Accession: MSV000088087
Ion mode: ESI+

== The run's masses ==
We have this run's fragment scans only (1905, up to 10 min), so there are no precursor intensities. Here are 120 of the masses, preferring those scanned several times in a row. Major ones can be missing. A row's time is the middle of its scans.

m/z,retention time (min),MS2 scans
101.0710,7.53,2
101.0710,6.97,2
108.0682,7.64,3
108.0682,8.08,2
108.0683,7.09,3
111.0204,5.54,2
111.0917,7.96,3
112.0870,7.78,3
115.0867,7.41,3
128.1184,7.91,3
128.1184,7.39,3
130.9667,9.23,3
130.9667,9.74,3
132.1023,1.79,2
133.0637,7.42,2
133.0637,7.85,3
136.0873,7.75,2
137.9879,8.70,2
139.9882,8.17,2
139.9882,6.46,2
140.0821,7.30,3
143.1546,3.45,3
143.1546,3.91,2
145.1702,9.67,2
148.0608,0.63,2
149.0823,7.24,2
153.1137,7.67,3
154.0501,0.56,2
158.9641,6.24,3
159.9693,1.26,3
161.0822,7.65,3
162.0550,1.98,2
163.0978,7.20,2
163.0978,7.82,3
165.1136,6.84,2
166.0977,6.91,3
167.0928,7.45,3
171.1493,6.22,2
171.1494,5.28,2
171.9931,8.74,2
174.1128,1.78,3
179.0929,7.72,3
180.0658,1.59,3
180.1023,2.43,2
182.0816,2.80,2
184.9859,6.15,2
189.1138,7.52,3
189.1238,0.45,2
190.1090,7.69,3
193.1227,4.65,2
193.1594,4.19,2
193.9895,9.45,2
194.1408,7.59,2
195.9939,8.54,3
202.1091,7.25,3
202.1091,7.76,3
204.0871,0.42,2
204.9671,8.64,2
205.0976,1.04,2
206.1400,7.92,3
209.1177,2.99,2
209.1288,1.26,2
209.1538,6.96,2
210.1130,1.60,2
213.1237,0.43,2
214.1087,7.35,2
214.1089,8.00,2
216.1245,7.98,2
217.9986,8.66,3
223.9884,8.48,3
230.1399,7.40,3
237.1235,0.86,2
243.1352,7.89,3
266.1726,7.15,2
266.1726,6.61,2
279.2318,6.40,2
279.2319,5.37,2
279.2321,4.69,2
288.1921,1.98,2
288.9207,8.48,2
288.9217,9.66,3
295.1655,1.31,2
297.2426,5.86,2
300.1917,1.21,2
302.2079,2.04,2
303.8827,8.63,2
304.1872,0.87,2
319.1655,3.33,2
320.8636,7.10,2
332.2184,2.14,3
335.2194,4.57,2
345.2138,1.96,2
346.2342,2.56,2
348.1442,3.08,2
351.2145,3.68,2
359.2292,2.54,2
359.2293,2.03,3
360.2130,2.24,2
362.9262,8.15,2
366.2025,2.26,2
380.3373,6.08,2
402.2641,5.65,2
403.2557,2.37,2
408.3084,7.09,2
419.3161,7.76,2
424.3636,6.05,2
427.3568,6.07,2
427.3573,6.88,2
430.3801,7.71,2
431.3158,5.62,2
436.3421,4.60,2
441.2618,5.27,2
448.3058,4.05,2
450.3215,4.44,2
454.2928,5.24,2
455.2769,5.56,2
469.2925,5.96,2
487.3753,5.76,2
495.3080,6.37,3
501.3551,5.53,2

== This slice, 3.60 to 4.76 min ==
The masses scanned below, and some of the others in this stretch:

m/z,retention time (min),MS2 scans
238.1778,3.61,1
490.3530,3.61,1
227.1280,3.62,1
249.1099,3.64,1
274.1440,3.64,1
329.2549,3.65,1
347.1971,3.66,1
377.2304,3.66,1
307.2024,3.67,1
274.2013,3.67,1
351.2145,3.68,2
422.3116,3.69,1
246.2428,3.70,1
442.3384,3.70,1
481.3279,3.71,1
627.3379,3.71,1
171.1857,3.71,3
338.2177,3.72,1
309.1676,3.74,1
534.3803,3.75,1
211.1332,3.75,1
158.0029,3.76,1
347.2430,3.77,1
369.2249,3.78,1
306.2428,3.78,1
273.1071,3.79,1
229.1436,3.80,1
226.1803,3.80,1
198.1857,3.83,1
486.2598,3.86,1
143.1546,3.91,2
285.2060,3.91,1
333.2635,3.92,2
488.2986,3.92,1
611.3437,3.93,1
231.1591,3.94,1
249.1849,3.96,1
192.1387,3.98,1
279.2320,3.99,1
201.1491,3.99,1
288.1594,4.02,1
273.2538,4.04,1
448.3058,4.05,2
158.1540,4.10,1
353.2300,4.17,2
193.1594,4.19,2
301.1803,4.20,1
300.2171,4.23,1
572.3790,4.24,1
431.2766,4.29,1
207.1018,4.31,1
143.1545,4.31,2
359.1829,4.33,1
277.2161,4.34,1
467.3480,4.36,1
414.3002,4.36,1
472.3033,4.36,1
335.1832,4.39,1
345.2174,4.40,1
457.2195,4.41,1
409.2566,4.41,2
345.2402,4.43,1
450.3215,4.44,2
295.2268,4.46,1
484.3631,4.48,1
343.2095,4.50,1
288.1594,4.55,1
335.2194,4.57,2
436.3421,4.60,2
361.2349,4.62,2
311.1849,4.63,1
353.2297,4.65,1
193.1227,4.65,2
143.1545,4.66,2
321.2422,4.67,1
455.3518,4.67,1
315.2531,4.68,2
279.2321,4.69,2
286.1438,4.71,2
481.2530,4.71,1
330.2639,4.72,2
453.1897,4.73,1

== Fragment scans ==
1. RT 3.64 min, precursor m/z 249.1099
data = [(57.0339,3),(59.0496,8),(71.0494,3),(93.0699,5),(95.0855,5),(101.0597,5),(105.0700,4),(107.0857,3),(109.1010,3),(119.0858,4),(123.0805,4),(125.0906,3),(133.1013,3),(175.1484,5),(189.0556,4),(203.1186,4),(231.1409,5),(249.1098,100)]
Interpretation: C12H18NaO4+; most likely C12H18O4 as [M+Na]+. No structure assigned. Another ion of the same compound would help confirm this. (p = 0.88).
Peaks: 57.0339 C3H5O+ | 59.0496 C3H7O+ | 71.0494 C4H7O+ | 93.0699 C7H9+ | 95.0855 C7H11+ | 101.0597 C5H9O2+ | 105.0700 C8H9+ | 107.0857 C8H11+ | 109.1010 C8H13+ | 119.0858 C9H11+ | 123.0805 C8H11O+ | 133.1013 C10H13+ | 249.1098 C12H18NaO4+ (precursor)

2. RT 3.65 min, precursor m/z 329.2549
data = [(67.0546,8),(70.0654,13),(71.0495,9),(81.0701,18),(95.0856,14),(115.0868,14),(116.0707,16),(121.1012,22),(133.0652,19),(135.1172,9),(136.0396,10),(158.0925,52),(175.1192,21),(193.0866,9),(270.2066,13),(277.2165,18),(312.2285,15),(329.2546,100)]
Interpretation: C16H33N4O3+; most likely C16H32N4O3 as [M+H]+. No structure assigned. (p = 0.91). Class: Carboxylic acids and derivatives.
Structure candidates for C16H32N4O3 [M+H]+, most likely first: C10:0 N-Acyl Arginine, CCCCCCCCCC(=O)NC(CCCNC(=N)N)C(=O)O (in silico) (12%) | something else (88%)
Peaks: 67.0546 C5H7+ | 70.0654 C4H8N+ | 71.0495 C4H7O+ | 81.0701 C6H9+ | 95.0856 C7H11+ | 115.0868 C5H11N2O+ | 116.0707 C5H10NO2+ | 121.1012 C9H13+ | 133.0652 C9H9O+ | 135.1172 C10H15+ | 136.0396 C7H6NO2+ | 158.0925 C6H12N3O2+ | 175.1192 C6H15N4O2+ | 270.2066 C15H28NO3+ (CH5N3 lost) | 312.2285 C16H30N3O3+ (NH3 lost) | 329.2546 C16H33N4O3+ (precursor)

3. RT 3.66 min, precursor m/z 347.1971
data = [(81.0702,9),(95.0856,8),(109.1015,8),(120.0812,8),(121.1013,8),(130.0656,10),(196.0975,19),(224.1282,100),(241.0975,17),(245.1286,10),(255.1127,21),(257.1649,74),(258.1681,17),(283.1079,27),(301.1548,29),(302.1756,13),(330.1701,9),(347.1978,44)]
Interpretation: Ion formula probably C19H27N2O4+. (p = 0.53).
Structure candidates for C19H26N2O4 [M+H]+, most likely first: COCC(=O)N1CCC2CC(=O)Nc3cc(C)ccc3OCCC2C1 (14%) | something else (86%)
Peaks: 81.0702 C6H9+ | 95.0856 C7H11+ | 109.1015 C8H13+ | 120.0812 C8H10N+ | 121.1013 C9H13+ | 130.0656 C9H8N+ | 196.0975 C10H14NO3+ | 224.1282 C12H18NO3+ | 245.1286 C14H17N2O2+ | 257.1649 C16H21N2O+ (C3H6O3 lost) | 301.1548 C17H21N2O3+ (C2H6O lost) | 302.1756 C18H24NO3+ (CH3NO lost) | 330.1701 C19H24NO4+ (NH3 lost) | 347.1978 C19H27N2O4+ (precursor)

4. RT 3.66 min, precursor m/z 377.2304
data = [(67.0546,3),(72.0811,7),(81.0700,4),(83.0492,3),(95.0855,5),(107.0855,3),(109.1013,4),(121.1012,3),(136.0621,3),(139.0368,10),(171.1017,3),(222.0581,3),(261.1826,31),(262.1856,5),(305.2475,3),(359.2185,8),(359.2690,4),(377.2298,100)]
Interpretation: Ion formula probably C20H34NaO5+. (p = 0.84).
Structure candidates for C20H34O5 [M+Na]+, most likely first: dinoprost, CCCCCC(O)C=CC1C(O)CC(O)C1CC=CCCCC(=O)O (9%) | 6-beta-Prostaglandin I1, CCCCCC(O)C=CC1C(O)CC2OC(CCCCC(=O)O)CC21 (4%) | something else (87%)
Peaks: 67.0546 C5H7+ | 81.0700 C6H9+ | 83.0492 C5H7O+ | 95.0855 C7H11+ | 107.0855 C8H11+ | 109.1013 C8H13+ | 121.1012 C9H13+ | 139.0368 C5H8NaO3+ | 171.1017 C9H15O3+ | 261.1826 C15H26NaO2+ | 377.2298 C20H34NaO5+ (precursor)

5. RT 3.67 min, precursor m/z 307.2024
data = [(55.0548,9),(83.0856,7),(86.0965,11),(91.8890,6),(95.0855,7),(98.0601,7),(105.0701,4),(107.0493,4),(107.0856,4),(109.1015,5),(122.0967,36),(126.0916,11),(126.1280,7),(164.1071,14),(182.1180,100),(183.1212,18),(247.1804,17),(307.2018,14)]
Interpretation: C17H27N2O3+; most likely C17H26N2O3 as [M+H]+. No structure assigned. (p = 0.76).
Peaks: 55.0548 C4H7+ | 83.0856 C6H11+ | 86.0965 C5H12N+ | 95.0855 C7H11+ | 98.0601 C5H8NO+ | 105.0701 C8H9+ | 107.0493 C7H7O+ | 107.0856 C8H11+ | 109.1015 C8H13+ | 122.0967 C8H12N+ | 126.0916 C7H12NO+ | 126.1280 C8H16N+ | 164.1071 C10H14NO+ | 182.1180 C10H16NO2+ | 247.1804 C15H23N2O+ (C2H4O2 lost) | 307.2018 C17H27N2O3+ (precursor)

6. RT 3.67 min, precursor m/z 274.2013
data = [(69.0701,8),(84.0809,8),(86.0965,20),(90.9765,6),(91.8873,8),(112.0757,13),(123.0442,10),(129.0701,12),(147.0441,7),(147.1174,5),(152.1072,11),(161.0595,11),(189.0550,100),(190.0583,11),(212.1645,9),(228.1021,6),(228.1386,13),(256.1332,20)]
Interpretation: Ion formula probably C14H28NO4+.

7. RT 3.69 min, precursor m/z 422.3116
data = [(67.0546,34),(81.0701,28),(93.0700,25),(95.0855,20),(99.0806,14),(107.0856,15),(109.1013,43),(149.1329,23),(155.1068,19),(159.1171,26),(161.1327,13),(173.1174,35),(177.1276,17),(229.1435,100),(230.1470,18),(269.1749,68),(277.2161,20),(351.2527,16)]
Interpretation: Probably MG 18:1;O3, C21H40O7, as [M+NH4]+. (p = 0.73).
Peaks: 67.0546 C5H7+ | 81.0701 C6H9+ | 93.0700 C7H9+ | 95.0855 C7H11+ | 99.0806 C6H11O+ | 107.0856 C8H11+ | 109.1013 C8H13+ | 149.1329 C11H17+ | 155.1068 C9H15O2+ | 159.1171 C12H15+ | 161.1327 C12H17+ | 173.1174 C9H17O3+ | 177.1276 C12H17O+ | 229.1435 C12H21O4+ | 277.2161 C18H29O2+ | 351.2527 C21H35O4+

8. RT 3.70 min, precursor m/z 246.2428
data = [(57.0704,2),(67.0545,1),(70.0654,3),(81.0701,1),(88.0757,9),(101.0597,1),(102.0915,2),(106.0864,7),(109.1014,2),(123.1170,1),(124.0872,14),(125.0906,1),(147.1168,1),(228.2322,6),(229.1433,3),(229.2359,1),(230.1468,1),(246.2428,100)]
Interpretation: Composition C14H32NO2+; not identified further. (p = 1.00). Class: Fatty Acyls.
Peaks: 57.0704 C4H9+ | 67.0545 C5H7+ | 81.0701 C6H9+ | 101.0597 C5H9O2+ | 109.1014 C8H13+ | 123.1170 C9H15+ | 228.2322 C14H30NO+ (H2O lost) | 246.2428 C14H32NO2+ (precursor)

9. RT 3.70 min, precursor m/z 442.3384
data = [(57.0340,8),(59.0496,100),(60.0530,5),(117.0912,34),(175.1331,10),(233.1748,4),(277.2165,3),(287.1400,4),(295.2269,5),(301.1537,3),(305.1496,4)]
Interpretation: [M+NH4]+ of C21H44O8, probably PPG (7), CC(O)COC(C)COC(C)COC(C)COC(C)COC(C)COC(C)CO. (p = 0.83). Class: Organooxygen compounds.
Structure candidates for C21H44O8 [M+NH4]+, most likely first: PPG (7), CC(O)COC(C)COC(C)COC(C)COC(C)COC(C)COC(C)CO (83%) | CC(O)COCC(C)OCC(C)OCC(C)OCC(C)OCC(C)OCC(C)O (3%) | something else (14%)
Peaks: 57.0340 C3H5O+ | 59.0496 C3H7O+ | 117.0912 C6H13O2+ | 175.1331 C9H19O3+ | 295.2269 C18H31O3+

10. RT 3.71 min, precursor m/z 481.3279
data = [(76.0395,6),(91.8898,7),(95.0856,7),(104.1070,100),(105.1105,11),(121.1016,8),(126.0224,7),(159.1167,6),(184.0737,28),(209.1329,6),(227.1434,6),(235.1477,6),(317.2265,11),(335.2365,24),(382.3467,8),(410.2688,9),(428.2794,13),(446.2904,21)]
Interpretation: Losses from the precursor: H2O + NH3 to 446.2904. Low-mass fragments fit 159.1167 C12H15+, 121.1016 C9H13+, 104.1070 C5H14NO+, 95.0856 C7H11+, 76.0395 C2H6NO2+. Possible markers: 104.1070 (choline). Ranked ion formulas (unconfirmed): C26H45N2O6+, score 0.26.

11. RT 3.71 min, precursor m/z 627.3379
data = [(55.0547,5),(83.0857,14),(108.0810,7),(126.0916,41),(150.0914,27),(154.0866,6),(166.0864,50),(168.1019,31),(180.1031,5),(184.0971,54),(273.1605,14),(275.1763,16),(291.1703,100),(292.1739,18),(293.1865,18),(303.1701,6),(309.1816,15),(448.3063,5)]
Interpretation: C33H47N4O8+; most likely C33H46N4O8 as [M+H]+. No structure assigned. (p = 0.80). Class: Tetrapyrroles and derivatives.
Peaks: 55.0547 C4H7+ | 83.0857 C6H11+ | 108.0810 C7H10N+ | 126.0916 C7H12NO+ | 150.0914 C9H12NO+ | 154.0866 C8H12NO2+ | 166.0864 C9H12NO2+ | 168.1019 C9H14NO2+ | 180.1031 C10H14NO2+ | 184.0971 C9H14NO3+ | 273.1605 C16H21N2O2+ | 275.1763 C16H23N2O2+ | 291.1703 C16H23N2O3+ | 293.1865 C16H25N2O3+ | 303.1701 C17H23N2O3+ | 309.1816 C16H25N2O4+ | 448.3063 C26H42NO5+

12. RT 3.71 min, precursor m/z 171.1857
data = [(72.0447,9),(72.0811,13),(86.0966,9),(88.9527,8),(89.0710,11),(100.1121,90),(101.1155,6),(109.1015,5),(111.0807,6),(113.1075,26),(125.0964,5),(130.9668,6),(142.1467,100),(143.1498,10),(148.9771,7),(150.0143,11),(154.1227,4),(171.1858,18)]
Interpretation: C10H23N2+; most likely C10H22N2 as [M+H]+. No structure assigned. (p = 0.87).
Structure candidates for C10H22N2 [M+H]+, most likely first: N,N,N',N'-tetraethylethene-1,2-diamine, CCN(C=CN(CC)CC)CC (15%) | something else (85%)
Peaks: 72.0811 C4H10N+ (C6H13N lost) | 86.0966 C5H12N+ (C5H11N lost) | 100.1121 C6H14N+ (C4H9N lost) | 113.1075 C6H13N2+ (C4H10 lost) | 171.1858 C10H23N2+ (precursor)

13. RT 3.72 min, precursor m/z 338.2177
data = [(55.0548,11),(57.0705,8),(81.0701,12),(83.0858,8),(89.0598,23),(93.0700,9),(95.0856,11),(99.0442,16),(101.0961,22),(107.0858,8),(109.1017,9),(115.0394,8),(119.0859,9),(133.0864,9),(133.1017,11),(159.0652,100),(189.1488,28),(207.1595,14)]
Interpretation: C15H32NO7+; most likely C15H28O7 as [M+NH4]+. No structure assigned. (p = 0.91).
Structure candidates for C15H28O7 [M+NH4]+, most likely first: CCCCOCCOCCOCCOC(=O)CCCC(=O)O (in silico) (7%) | CCCCOCCOCCOCCOC(=O)C(C)OC(C)=O (in silico) (4%) | something else (89%)
Peaks: 55.0548 C4H7+ | 57.0705 C4H9+ | 81.0701 C6H9+ | 83.0858 C6H11+ | 89.0598 C4H9O2+ | 93.0700 C7H9+ | 95.0856 C7H11+ | 99.0442 C5H7O2+ | 101.0961 C6H13O+ | 107.0858 C8H11+ | 109.1017 C8H13+ | 115.0394 C5H7O3+ | 119.0859 C9H11+ | 133.0864 C6H13O3+ | 133.1017 C10H13+ | 159.0652 C7H11O4+ | 189.1488 C10H21O3+ | 207.1595 C10H23O4+

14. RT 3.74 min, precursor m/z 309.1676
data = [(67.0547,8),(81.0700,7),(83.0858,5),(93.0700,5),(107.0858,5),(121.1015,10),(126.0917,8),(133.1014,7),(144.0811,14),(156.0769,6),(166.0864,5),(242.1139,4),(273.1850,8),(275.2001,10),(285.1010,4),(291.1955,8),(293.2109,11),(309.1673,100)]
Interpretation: Low-mass fragments fit 156.0769 C6H10N3O2+, 144.0811 C10H10N+, 133.1014 C10H13+, 126.0917 C7H12NO+, 121.1015 C9H13+, 107.0858 C8H11+, 93.0700 C7H9+, 83.0858 C6H11+, 81.0700 C6H9+, 67.0547 C5H7+.

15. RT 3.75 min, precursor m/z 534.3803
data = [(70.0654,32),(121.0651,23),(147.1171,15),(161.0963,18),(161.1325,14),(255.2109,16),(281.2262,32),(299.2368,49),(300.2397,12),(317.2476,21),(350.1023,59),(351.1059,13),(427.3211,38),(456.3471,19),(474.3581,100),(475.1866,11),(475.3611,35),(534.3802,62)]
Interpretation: Ion formula probably C31H52NO6+. (p = 0.73).
Peaks: 70.0654 C4H8N+ | 121.0651 C8H9O+ | 147.1171 C11H15+ | 161.0963 C11H13O+ | 161.1325 C12H17+ | 255.2109 C19H27+ | 281.2262 C21H29+ | 299.2368 C21H31O+ | 317.2476 C21H33O2+ | 427.3211 C28H43O3+ | 456.3471 C29H46NO3+ (C2H6O3 lost) | 474.3581 C29H48NO4+ (C2H4O2 lost) | 534.3802 C31H52NO6+ (precursor)

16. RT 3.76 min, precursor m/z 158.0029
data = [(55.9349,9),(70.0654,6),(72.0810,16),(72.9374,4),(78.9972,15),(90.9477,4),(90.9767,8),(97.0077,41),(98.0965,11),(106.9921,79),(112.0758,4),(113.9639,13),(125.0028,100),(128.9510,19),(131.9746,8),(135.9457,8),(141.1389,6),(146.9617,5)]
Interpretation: No confident match or formula.

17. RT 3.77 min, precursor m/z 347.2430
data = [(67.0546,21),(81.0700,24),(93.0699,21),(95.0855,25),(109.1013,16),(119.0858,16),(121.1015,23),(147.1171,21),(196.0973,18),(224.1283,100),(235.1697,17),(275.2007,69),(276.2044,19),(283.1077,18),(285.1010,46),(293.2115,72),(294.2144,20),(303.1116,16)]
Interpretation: C18H35O6+; most likely C18H34O6 as [M+H]+. No structure assigned. (p = 0.93).
Peaks: 67.0546 C5H7+ | 81.0700 C6H9+ | 93.0699 C7H9+ | 95.0855 C7H11+ | 109.1013 C8H13+ | 119.0858 C9H11+ | 121.1015 C9H13+ | 147.1171 C11H15+ | 235.1697 C15H23O2+ | 275.2007 C18H27O2+ | 293.2115 C18H29O3+ (3 H2O lost)

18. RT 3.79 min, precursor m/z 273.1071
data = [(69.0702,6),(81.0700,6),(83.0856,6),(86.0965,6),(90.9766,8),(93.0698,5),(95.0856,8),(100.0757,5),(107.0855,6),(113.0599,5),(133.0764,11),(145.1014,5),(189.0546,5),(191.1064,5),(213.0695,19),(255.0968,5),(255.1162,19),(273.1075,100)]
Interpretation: Losses from the precursor: H2O to 255.0968. Low-mass fragments fit 145.1014 C11H13+, 133.0764 C8H9N2+, 113.0599 C6H9O2+, 107.0855 C8H11+, 100.0757 C5H10NO+, 95.0856 C7H11+, 93.0698 C7H9+, 86.0965 C5H12N+, 83.0856 C6H11+, 81.0700 C6H9+, 69.0702 C5H9+. Possible markers: 86.0965 (leucine or isoleucine immonium).

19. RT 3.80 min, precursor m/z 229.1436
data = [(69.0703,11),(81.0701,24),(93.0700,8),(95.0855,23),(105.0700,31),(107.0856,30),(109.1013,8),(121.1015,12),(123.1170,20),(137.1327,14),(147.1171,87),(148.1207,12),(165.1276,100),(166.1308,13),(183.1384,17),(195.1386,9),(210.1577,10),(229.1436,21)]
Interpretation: Level 3: C12H20O4 | [M+H]+ | FA 12:2;O2 or isomer.
Peaks: 69.0703 C5H9+ | 81.0701 C6H9+ | 93.0700 C7H9+ | 95.0855 C7H11+ | 105.0700 C8H9+ | 107.0856 C8H11+ | 109.1013 C8H13+ | 121.1015 C9H13+ | 123.1170 C9H15+ | 137.1327 C10H17+ (C2H4O4 lost) | 147.1171 C11H15+ | 165.1276 C11H17O+ (CH2O2 + H2O lost) | 183.1384 C11H19O2+ (CH2O2 lost) | 229.1436 C12H21O4+ (precursor)

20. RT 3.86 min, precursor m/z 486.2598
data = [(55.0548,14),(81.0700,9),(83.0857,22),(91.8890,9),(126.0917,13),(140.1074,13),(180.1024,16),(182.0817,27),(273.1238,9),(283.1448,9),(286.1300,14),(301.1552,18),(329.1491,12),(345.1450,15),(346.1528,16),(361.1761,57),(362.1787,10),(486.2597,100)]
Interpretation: Ion formula probably C26H36N3O6+. (p = 0.76).
Peaks: 55.0548 C4H7+ | 81.0700 C6H9+ | 83.0857 C6H11+ | 126.0917 C7H12NO+ | 140.1074 C8H14NO+ | 180.1024 C10H14NO2+ | 182.0817 C9H12NO3+ | 273.1238 C15H17N2O3+ | 283.1448 C17H19N2O2+ | 301.1552 C17H21N2O3+ | 329.1491 C18H21N2O4+ | 345.1450 C18H21N2O5+ | 346.1528 C18H22N2O5+• | 361.1761 C19H25N2O5+ | 486.2597 C26H36N3O6+ (precursor)

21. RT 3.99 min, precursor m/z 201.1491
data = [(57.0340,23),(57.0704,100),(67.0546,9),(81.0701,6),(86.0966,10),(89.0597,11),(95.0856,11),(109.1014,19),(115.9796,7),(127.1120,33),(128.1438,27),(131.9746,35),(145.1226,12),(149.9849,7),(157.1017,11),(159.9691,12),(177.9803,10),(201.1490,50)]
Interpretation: C11H21O3+; most likely C11H20O3 as [M+H]+. No structure assigned. (p = 0.74).
Peaks: 57.0340 C3H5O+ | 57.0704 C4H9+ | 67.0546 C5H7+ | 81.0701 C6H9+ | 95.0856 C7H11+ | 109.1014 C8H13+ (C3H8O3 lost) | 127.1120 C8H15O+ (C3H6O2 lost) | 145.1226 C8H17O2+ (C3H4O lost) | 201.1490 C11H21O3+ (precursor)

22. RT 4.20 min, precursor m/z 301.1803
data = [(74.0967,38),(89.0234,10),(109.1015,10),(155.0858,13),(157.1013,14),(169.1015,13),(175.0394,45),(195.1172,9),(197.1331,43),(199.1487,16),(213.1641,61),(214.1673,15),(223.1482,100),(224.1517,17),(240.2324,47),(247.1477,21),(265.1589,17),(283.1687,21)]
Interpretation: Tentatively Cc1ccc2c(c1)C=CC(C)C2CCC1CC(O)CC(=O)O1 (C19H24O3, [M+H]+). (p = 0.50).
Structure candidates for C19H24O3 [M+H]+, most likely first: Cc1ccc2c(c1)C=CC(C)C2CCC1CC(O)CC(=O)O1 (50%) | something else (50%)
Peaks: 89.0234 C3H5O3+ | 109.1015 C8H13+ | 155.0858 C12H11+ | 157.1013 C12H13+ | 169.1015 C13H13+ | 175.0394 C10H7O3+ | 195.1172 C15H15+ | 197.1331 C15H17+ | 199.1487 C15H19+ | 213.1641 C16H21+ (C3H4O3 lost) | 223.1482 C17H19+ (C2H6O3 lost) | 247.1477 C19H19+ (3 H2O lost) | 265.1589 C19H21O+ (2 H2O lost)

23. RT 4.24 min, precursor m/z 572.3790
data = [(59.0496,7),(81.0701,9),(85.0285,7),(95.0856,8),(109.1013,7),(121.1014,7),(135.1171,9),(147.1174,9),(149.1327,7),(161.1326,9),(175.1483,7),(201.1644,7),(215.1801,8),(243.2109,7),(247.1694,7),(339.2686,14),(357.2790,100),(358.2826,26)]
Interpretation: Composition C30H54NO9+; not identified further. Some main peaks are unassigned, so the spectrum may be mixed.

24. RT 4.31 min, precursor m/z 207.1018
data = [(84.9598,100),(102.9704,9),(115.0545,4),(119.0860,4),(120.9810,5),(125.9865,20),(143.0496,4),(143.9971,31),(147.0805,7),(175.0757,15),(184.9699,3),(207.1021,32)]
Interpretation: Ion formula probably C12H15O3+. May be an in-source fragment. Some main peaks are unassigned, so the spectrum may be mixed.

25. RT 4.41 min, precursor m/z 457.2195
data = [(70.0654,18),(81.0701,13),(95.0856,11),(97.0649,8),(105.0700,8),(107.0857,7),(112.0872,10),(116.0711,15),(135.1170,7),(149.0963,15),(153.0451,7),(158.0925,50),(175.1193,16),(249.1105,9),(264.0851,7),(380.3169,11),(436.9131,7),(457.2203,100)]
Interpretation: Low-mass fragments fit 158.0925 C6H12N3O2+, 149.0963 C10H13O+, 135.1170 C10H15+, 116.0711 C5H10NO2+, 112.0872 C5H10N3+, 107.0857 C8H11+, 105.0700 C8H9+, 97.0649 C6H9O+, 95.0856 C7H11+, 81.0701 C6H9+, 70.0654 C4H8N+. Possible markers: 70.0654 (proline immonium). Ranked ion formulas (unconfirmed): C22H29N6O5+, score 0.32.

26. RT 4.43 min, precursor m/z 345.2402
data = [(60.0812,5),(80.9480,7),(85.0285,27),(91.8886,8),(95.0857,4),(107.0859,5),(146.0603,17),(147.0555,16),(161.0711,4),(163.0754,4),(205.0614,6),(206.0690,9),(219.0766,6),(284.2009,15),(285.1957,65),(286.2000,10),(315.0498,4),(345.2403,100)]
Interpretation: Low-mass fragments fit 107.0859 C8H11+, 95.0857 C7H11+, 85.0285 C4H5O2+, 60.0812 C3H10N+. Possible markers: 85.0285 (the acylcarnitine marker).

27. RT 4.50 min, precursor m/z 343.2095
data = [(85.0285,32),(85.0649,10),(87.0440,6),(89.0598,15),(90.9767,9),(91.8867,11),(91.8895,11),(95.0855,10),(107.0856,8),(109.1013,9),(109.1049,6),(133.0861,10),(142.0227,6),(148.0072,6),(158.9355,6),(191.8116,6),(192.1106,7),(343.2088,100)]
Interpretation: Low-mass fragments fit 133.0861 C6H13O3+, 109.1013 C8H13+, 107.0856 C8H11+, 95.0855 C7H11+, 89.0598 C4H9O2+, 87.0440 C4H7O2+, 85.0649 C5H9O+, 85.0285 C4H5O2+. Possible markers: 133.0861 (polyethylene glycol unit), 89.0598 (polyethylene glycol unit).

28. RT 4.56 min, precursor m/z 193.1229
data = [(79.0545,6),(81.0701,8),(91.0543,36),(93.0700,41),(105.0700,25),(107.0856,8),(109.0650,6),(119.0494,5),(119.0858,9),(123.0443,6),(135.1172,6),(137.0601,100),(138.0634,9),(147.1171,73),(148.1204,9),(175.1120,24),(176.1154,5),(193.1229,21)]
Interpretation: Tentatively Senkyunolide A, CCCCC1OC(=O)C2=C1CCC=C2 (C12H16O2, [M+H]+). (p = 0.59).
Structure candidates for C12H16O2 [M+H]+, most likely first: Senkyunolide A, CCCCC1OC(=O)C2=C1CCC=C2 (59%) | something else (41%)
Peaks: 79.0545 C6H7+ | 81.0701 C6H9+ | 91.0543 C7H7+ | 93.0700 C7H9+ | 105.0700 C8H9+ (C4H8O2 lost) | 107.0856 C8H11+ (C4H6O2 lost) | 109.0650 C7H9O+ (C5H8O lost) | 119.0494 C8H7O+ (C4H10O lost) | 119.0858 C9H11+ (C3H6O2 lost) | 123.0443 C7H7O2+ (C5H10 lost) | 135.1172 C10H15+ (C2H2O2 lost) | 137.0601 C8H9O2+ (C4H8 lost) | 147.1171 C11H15+ (CH2O2 lost) | 175.1120 C12H15O+ (H2O lost) | 193.1229 C12H17O2+ (precursor)

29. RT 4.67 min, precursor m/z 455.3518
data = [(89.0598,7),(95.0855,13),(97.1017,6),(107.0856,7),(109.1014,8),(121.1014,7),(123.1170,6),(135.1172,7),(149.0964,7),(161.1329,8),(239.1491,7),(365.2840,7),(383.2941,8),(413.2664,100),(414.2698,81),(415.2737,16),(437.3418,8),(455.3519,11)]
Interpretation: Composition C30H47O3+; not identified further. Some main peaks are unassigned, so the spectrum may be mixed.

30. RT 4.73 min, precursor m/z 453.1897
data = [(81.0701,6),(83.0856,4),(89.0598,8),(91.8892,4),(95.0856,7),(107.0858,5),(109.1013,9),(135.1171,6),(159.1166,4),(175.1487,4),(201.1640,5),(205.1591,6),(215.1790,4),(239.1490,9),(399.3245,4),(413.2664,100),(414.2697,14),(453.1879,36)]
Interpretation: Low-mass fragments fit 135.1171 C10H15+, 109.1013 C8H13+, 95.0856 C7H11+, 89.0598 C4H9O2+, 81.0701 C6H9+.

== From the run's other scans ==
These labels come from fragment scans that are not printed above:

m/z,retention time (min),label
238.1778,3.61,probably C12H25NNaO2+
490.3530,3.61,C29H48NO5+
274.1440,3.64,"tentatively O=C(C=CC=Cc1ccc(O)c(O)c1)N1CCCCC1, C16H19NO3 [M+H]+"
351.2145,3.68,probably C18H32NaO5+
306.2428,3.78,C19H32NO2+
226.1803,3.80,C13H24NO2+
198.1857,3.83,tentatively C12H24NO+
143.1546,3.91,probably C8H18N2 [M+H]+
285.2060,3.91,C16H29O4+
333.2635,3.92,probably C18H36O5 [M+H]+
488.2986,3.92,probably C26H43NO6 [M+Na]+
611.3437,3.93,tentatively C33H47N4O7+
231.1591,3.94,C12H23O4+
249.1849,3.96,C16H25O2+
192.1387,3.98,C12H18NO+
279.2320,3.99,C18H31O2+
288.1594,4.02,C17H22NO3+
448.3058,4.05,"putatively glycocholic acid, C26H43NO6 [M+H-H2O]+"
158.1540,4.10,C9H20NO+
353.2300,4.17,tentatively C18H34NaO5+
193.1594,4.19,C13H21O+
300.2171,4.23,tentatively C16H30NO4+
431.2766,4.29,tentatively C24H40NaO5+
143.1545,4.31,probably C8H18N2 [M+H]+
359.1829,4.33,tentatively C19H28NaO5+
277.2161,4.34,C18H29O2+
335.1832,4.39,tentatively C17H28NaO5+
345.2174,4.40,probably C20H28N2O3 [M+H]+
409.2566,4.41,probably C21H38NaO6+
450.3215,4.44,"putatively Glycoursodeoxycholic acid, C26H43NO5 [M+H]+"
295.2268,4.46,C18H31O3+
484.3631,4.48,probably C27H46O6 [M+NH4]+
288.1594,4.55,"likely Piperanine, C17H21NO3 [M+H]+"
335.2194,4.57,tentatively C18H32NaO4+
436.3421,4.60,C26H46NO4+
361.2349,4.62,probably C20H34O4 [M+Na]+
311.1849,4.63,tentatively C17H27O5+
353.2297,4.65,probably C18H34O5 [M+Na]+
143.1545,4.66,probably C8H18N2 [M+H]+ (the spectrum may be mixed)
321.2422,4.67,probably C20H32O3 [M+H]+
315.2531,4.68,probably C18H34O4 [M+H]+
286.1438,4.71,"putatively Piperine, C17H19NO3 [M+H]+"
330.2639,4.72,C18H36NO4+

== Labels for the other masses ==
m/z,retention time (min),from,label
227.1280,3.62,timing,probably [M+H]+ of the molecule that gives 249.1099 (C12H18O4)
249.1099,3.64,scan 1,probably C12H18O4 [M+Na]+
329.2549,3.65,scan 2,probably C16H32N4O3 [M+H]+
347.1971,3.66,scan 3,tentatively C19H27N2O4+
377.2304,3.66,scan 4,tentatively C20H34NaO5+
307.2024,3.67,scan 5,probably C17H26N2O3 [M+H]+
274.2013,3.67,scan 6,tentatively C14H28NO4+
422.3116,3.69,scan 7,"likely MG 18:1;O3, C21H40O7 [M+NH4]+"
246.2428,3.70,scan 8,C14H32NO2+
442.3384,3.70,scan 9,"likely PPG (7), C21H44O8 [M+NH4]+, usually a lab contaminant"
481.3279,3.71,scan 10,not assigned
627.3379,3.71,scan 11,probably C33H46N4O8 [M+H]+
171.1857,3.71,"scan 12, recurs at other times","probably C10H22N2 [M+H]+ (perhaps background, or a peak's tail)"
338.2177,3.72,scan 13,probably C15H28O7 [M+NH4]+
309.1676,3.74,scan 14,not assigned
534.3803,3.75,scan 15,tentatively C31H52NO6+
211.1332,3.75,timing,probably [M+H-H2O]+ of the molecule that gives 229.1436 (tentatively FA 12:2;O2 or an isomer)
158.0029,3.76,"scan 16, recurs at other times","not assigned (perhaps background, or a peak's tail)"
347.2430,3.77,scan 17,probably C18H34O6 [M+H]+
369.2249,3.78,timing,probably [M+Na]+ of the molecule that gives 347.2430 (C18H34O6)
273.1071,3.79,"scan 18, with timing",probably [M+2Na-H]+ of the molecule that gives 229.1436 (tentatively FA 12:2;O2 or an isomer)
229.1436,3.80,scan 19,"tentatively FA 12:2;O2 or an isomer, C12H20O4 [M+H]+"
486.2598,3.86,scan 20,tentatively C26H36N3O6+
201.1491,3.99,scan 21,probably C11H20O3 [M+H]+
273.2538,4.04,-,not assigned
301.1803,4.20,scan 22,"tentatively Cc1ccc2c(c1)C=CC(C)C2CCC1CC(O)CC(=O)O1, C19H24O3 [M+H]+"
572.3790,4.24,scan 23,probably C30H54NO9+ (the spectrum may be mixed)
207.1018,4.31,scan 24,tentatively C12H15O3+ (the spectrum may be mixed)
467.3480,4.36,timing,probably [M+NH4]+ of the molecule that gives 450.3215 (putatively Glycoursodeoxycholic acid)
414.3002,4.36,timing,probably [M+H-2H2O]+ of the molecule that gives 450.3215 (putatively Glycoursodeoxycholic acid)
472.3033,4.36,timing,probably [M+Na]+ of the molecule that gives 450.3215 (putatively Glycoursodeoxycholic acid)
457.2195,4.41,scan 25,not assigned
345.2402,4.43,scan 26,not assigned
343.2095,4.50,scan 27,not assigned
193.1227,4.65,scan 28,"tentatively Senkyunolide A, C12H16O2 [M+H]+"
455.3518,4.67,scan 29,probably C30H47O3+ (the spectrum may be mixed)
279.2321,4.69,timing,probably [M+H-2H2O]+ of the molecule that gives 315.2531 (C18H34O4)
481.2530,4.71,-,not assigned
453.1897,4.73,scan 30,not assigned

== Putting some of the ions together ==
- At 3.64 min, 2 masses probably come from one molecule, C12H18O4: 249.1099 [M+Na]+ and 227.1280 [M+H]+.
- At 3.77 min, 2 masses probably come from one molecule, C18H34O6: 347.2430 [M+H]+ and 369.2249 [M+Na]+.
- At 3.80 min, 3 masses probably come from one molecule, tentatively FA 12:2;O2 or an isomer (C12H20O4): 229.1436 [M+H]+, 211.1332 [M+H-H2O]+ and 273.1071 [M+2Na-H]+.
- At 4.44 min, 4 masses probably come from one molecule, putatively Glycoursodeoxycholic acid (C26H43NO5): 450.3215 [M+H]+, 472.3033 [M+Na]+, 467.3480 [M+NH4]+ and 414.3002 [M+H-2H2O]+.
- At 4.68 min, 2 masses probably come from one molecule, C18H34O4: 315.2531 [M+H]+ and 279.2321 [M+H-2H2O]+.